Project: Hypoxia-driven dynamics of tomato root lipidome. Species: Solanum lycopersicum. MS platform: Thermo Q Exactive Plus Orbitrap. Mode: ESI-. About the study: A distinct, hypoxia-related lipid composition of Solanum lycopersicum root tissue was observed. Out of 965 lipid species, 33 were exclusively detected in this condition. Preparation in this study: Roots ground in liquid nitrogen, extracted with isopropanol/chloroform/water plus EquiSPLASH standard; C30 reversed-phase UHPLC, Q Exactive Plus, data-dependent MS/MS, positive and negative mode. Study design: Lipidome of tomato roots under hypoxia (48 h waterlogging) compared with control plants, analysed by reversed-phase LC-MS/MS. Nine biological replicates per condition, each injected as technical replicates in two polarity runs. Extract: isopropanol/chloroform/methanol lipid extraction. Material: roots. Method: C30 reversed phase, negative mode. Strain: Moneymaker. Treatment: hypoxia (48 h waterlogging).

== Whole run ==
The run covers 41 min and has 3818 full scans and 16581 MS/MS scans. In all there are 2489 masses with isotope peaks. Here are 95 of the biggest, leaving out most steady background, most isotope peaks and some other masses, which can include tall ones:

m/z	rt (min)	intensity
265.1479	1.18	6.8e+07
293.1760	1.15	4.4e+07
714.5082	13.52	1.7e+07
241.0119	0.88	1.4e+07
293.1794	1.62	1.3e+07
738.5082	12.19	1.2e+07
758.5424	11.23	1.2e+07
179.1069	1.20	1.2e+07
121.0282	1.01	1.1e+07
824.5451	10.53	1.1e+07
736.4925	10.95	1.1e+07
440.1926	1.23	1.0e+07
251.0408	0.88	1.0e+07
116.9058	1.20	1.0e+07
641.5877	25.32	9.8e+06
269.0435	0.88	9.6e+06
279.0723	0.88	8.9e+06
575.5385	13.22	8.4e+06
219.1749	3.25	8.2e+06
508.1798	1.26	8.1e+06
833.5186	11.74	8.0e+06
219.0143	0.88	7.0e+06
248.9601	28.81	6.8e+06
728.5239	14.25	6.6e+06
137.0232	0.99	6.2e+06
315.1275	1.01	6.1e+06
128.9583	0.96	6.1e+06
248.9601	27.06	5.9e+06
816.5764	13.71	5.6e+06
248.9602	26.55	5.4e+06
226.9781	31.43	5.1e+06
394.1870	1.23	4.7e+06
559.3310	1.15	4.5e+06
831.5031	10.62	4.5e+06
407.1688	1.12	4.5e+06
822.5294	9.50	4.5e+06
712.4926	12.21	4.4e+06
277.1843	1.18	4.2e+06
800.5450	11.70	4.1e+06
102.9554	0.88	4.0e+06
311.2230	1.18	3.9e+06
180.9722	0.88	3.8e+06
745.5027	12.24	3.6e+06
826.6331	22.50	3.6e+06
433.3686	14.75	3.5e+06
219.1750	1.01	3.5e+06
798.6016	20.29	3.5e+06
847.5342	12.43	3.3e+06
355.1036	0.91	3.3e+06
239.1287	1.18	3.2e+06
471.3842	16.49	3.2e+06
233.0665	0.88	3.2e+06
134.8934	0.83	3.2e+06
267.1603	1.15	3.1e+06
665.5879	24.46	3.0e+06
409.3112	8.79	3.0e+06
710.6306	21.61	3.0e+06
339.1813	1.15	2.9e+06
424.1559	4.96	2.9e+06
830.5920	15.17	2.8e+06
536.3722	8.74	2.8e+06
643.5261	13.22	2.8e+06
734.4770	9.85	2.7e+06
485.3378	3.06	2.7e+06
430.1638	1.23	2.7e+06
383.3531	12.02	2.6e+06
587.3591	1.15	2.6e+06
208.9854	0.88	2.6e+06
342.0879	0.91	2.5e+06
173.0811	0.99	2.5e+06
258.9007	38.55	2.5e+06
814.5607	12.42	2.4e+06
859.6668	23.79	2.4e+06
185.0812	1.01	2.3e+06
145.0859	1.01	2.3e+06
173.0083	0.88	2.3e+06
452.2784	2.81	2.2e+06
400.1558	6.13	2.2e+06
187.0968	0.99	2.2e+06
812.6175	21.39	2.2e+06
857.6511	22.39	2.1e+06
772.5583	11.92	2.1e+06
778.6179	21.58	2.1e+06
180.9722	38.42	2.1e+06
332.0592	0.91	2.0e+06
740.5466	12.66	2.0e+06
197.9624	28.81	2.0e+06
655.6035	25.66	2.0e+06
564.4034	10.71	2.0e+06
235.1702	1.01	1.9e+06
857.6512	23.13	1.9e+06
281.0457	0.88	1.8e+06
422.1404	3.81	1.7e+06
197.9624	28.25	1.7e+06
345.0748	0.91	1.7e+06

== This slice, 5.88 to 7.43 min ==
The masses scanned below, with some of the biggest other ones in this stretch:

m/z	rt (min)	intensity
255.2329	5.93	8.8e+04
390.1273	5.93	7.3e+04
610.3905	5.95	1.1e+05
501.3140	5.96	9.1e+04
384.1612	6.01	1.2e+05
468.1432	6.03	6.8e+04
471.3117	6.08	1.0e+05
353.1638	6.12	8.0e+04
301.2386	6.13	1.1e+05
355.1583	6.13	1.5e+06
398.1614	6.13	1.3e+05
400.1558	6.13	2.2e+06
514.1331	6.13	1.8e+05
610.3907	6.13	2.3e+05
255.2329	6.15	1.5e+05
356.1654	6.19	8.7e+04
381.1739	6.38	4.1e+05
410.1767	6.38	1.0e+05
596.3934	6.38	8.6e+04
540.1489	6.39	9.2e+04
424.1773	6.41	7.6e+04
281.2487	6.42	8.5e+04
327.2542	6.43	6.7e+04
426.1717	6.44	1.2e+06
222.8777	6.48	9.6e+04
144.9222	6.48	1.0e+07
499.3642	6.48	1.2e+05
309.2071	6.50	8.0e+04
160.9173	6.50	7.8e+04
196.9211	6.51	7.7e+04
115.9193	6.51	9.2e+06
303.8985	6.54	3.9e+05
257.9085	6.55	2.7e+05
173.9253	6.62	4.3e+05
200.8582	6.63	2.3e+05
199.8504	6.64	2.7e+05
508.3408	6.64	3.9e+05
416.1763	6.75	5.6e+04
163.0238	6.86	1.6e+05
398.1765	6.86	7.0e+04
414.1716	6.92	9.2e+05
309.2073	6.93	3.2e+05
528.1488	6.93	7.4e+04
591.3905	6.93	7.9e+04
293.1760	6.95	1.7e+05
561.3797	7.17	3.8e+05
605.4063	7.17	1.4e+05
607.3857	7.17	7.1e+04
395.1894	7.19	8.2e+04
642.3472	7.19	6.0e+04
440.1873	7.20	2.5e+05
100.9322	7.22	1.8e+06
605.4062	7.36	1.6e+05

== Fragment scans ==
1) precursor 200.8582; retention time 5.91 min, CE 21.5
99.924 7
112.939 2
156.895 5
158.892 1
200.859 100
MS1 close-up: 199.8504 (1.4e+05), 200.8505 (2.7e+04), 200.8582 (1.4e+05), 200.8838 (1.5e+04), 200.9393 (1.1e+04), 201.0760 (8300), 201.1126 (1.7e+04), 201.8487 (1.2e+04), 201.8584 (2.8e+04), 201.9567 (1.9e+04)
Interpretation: Likely inorganic or metal-containing ion. Confidence 0.80.

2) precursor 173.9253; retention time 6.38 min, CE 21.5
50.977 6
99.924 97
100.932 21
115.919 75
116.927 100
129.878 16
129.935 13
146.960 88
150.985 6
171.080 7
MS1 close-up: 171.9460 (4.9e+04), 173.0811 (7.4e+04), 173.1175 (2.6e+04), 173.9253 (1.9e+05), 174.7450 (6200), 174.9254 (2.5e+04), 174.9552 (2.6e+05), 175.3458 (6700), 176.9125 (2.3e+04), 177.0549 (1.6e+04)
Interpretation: Likely inorganic or metal-containing ion. Confidence 0.80.

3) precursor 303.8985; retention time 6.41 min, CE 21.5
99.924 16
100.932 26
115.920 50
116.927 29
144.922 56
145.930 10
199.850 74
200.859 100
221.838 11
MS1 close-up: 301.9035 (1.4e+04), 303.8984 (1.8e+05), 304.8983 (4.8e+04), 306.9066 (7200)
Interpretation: Likely inorganic or metal-containing ion. Confidence 0.80.

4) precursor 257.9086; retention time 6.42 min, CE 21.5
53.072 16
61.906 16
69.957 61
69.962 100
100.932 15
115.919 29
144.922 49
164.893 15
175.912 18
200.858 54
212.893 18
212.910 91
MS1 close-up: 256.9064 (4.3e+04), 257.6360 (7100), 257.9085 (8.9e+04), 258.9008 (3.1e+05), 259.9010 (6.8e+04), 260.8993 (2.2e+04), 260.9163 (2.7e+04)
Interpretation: Likely inorganic or metal-containing ion. Confidence 0.80.

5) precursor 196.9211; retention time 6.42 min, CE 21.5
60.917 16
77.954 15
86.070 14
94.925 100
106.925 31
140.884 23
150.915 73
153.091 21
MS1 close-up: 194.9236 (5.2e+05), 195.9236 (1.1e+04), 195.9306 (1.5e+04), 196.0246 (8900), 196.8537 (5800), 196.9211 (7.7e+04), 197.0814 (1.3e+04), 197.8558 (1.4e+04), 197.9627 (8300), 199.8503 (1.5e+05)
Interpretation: Likely inorganic or metal-containing ion. This scan alone may not settle the call. Confidence 0.78.

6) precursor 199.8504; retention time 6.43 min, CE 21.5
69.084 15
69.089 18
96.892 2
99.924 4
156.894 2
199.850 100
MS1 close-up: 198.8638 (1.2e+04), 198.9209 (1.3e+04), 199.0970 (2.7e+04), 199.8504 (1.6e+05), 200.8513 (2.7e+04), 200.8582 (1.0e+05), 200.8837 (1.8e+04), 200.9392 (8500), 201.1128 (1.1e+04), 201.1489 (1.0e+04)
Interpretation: Likely inorganic or metal-containing ion. This scan alone may not settle the call. Confidence 0.78.

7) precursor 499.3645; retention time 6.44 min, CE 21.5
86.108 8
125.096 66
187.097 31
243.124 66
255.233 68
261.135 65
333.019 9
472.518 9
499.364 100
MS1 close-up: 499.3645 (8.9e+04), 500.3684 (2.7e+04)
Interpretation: The ion is C28H51O7-. Confidence 1.00. Likely class: Glycerolipids.
Peaks: 499.364: C28H51O7- (precursor); 261.135: C12H21O6-; 255.233: C16H31O2-; 243.124: C12H19O5-; 187.097: C9H15O4-

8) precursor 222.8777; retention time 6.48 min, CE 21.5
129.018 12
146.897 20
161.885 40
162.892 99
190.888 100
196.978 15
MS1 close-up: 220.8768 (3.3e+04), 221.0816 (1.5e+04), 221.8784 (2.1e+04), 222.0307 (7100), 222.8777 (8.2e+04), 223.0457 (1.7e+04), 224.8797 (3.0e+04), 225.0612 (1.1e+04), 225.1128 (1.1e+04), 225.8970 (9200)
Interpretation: Likely inorganic or metal-containing ion. Confidence 0.80.

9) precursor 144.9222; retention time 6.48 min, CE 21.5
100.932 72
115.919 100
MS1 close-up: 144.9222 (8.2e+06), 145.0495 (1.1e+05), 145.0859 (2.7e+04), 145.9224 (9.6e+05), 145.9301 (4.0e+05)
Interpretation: Likely inorganic or metal-containing ion. Confidence 0.80.

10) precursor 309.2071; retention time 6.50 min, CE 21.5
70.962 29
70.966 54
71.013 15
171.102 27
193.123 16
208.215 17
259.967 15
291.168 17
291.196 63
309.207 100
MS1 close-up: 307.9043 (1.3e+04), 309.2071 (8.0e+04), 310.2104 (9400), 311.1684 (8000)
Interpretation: Ion formula probably C18H29O4-.

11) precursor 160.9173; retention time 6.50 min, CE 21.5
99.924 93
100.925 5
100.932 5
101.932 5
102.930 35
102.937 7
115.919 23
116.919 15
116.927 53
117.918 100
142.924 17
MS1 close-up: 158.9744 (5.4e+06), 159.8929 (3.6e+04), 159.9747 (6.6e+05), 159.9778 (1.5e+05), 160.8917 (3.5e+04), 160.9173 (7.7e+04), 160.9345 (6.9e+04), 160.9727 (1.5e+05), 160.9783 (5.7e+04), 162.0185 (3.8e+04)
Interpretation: Likely inorganic or metal-containing ion. Confidence 0.80. The spectrum may be mixed.

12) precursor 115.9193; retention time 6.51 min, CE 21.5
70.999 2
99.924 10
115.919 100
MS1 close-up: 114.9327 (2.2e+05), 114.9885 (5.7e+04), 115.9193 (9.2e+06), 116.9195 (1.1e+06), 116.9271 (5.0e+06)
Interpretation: Likely inorganic or metal-containing ion. This scan alone may not settle the call. Confidence 0.78.

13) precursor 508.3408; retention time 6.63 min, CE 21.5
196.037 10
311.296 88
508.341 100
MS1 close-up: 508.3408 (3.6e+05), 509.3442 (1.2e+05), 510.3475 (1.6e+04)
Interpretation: [M-H]- of LPE 20:0, C25H52NO7P (rule-based lipid annotation).
Peaks: 508.341: C25H51NO7P- (precursor); 311.296: C20H39O2- loss of C5H12NO5P; 196.037: C5H11NO5P-

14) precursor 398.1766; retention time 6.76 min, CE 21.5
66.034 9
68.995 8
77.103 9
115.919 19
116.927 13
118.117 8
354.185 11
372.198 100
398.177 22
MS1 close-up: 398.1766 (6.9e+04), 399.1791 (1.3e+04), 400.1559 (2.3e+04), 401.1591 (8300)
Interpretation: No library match. No confident formula. Losses from the precursor: CO2 to 354.185.

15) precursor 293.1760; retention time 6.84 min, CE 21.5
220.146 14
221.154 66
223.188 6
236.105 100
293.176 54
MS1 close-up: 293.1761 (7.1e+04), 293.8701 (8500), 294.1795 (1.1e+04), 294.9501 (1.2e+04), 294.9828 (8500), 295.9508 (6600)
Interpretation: Likely formula C17H26O4 ([M-H]-, ion C17H25O4-). Confidence 0.99.
Peaks: 293.176: C17H25O4- (precursor); 236.105: C13H16O4-•; 221.154: C14H21O2- loss of C3H4O2; 220.146: C14H20O2-•
Candidates for C17H26O4 [M-H]-, with the chance of each: 0.37 CC(C)(C)C1=CC(O)(CCC(=O)O)C=C(C(C)(C)C)C1=O; 0.04 CCOC(=O)C1=CC(O)(C(C)(C)C)C(=O)C(C(C)(C)C)=C1; 0.04 (3,5-ditert-butyl-4-hydroxyphenyl) 3-hydroxypropanoate, CC(C)(C)c1cc(OC(=O)CCO)cc(C(C)(C)C)c1O; 0.55 other

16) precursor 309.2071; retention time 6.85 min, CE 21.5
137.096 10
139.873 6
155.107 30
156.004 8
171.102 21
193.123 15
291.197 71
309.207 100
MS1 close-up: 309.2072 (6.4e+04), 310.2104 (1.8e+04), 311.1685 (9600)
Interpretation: Likely formula C18H30O4 ([M-H]-, ion C18H29O4-). Confidence 0.97. Likely class: Fatty Acyls.
Peaks: 309.207: C18H29O4- (precursor); 291.197: C18H27O3- loss of H2O; 193.123: C12H17O2- loss of C6H12O2; 171.102: C9H15O3- loss of C9H14O

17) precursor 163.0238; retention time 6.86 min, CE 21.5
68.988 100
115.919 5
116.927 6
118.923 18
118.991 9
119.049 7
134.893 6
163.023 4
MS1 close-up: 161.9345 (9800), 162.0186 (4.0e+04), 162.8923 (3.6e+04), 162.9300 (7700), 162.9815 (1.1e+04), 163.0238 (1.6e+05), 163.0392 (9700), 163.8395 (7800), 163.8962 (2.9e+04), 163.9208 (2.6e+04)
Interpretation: Likely inorganic or metal-containing ion. This scan alone may not settle the call. Confidence 0.78.

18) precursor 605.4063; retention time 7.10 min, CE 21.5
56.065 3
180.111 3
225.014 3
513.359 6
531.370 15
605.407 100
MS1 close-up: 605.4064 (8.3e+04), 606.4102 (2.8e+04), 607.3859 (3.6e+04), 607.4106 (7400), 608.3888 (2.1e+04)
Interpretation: The ion is C35H57O8-. Confidence 0.93. Likely class: Cinnamic acids and derivatives.
Peaks: 605.407: C35H57O8- (precursor); 531.370: C32H51O6- loss of C3H6O2; 513.359: C32H49O5- loss of C3H8O3

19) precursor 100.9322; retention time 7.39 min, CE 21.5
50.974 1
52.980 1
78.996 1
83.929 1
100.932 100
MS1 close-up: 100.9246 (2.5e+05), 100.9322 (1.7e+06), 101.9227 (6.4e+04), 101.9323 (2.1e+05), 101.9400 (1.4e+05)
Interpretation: Likely inorganic or metal-containing ion. Confidence 0.65.

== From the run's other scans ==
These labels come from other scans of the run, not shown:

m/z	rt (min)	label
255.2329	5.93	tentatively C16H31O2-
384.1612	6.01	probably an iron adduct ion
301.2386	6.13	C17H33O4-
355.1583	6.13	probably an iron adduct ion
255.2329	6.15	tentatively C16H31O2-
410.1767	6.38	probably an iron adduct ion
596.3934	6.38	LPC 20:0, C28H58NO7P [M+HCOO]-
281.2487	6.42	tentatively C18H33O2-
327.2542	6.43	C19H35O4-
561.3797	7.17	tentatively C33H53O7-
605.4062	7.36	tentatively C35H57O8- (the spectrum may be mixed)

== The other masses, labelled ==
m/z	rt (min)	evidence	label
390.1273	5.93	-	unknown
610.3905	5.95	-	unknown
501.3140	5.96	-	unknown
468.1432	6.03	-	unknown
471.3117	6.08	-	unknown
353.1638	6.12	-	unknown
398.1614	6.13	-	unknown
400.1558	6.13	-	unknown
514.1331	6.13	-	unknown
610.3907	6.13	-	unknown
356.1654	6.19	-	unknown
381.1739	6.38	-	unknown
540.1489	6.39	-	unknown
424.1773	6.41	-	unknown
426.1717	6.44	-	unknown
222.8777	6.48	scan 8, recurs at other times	probably an inorganic or metal-containing ion (perhaps background, or a peak's tail)
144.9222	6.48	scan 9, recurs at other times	probably an inorganic or metal-containing ion (perhaps background, or a peak's tail)
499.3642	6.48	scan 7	C28H51O7-
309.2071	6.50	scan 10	tentatively C18H29O4-
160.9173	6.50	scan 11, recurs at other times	probably an inorganic or metal-containing ion (perhaps background, or a peak's tail)
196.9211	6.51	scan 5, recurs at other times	probably an inorganic or metal-containing ion (perhaps background, or a peak's tail)
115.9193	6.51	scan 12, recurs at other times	probably an inorganic or metal-containing ion (perhaps background, or a peak's tail)
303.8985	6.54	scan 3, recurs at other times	probably an inorganic or metal-containing ion (perhaps background, or a peak's tail)
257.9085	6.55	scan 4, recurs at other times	probably an inorganic or metal-containing ion (perhaps background, or a peak's tail)
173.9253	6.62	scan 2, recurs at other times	probably an inorganic or metal-containing ion (perhaps background, or a peak's tail)
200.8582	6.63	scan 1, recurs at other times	probably an inorganic or metal-containing ion (perhaps background, or a peak's tail)
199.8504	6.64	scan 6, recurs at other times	probably an inorganic or metal-containing ion (perhaps background, or a peak's tail)
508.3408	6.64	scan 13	LPE 20:0, C25H52NO7P [M-H]-
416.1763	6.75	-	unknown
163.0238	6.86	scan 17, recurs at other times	probably an inorganic or metal-containing ion (perhaps background, or a peak's tail)
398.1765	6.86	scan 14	unknown
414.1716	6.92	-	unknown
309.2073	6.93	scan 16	probably C18H30O4 [M-H]-
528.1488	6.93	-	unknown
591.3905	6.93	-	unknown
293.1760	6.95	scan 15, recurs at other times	probably C17H26O4 [M-H]- (perhaps background, or a peak's tail)
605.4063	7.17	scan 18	C35H57O8-
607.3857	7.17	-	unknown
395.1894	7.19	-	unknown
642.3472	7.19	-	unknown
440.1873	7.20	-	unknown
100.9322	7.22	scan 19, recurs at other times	probably an inorganic or metal-containing ion (perhaps background, or a peak's tail)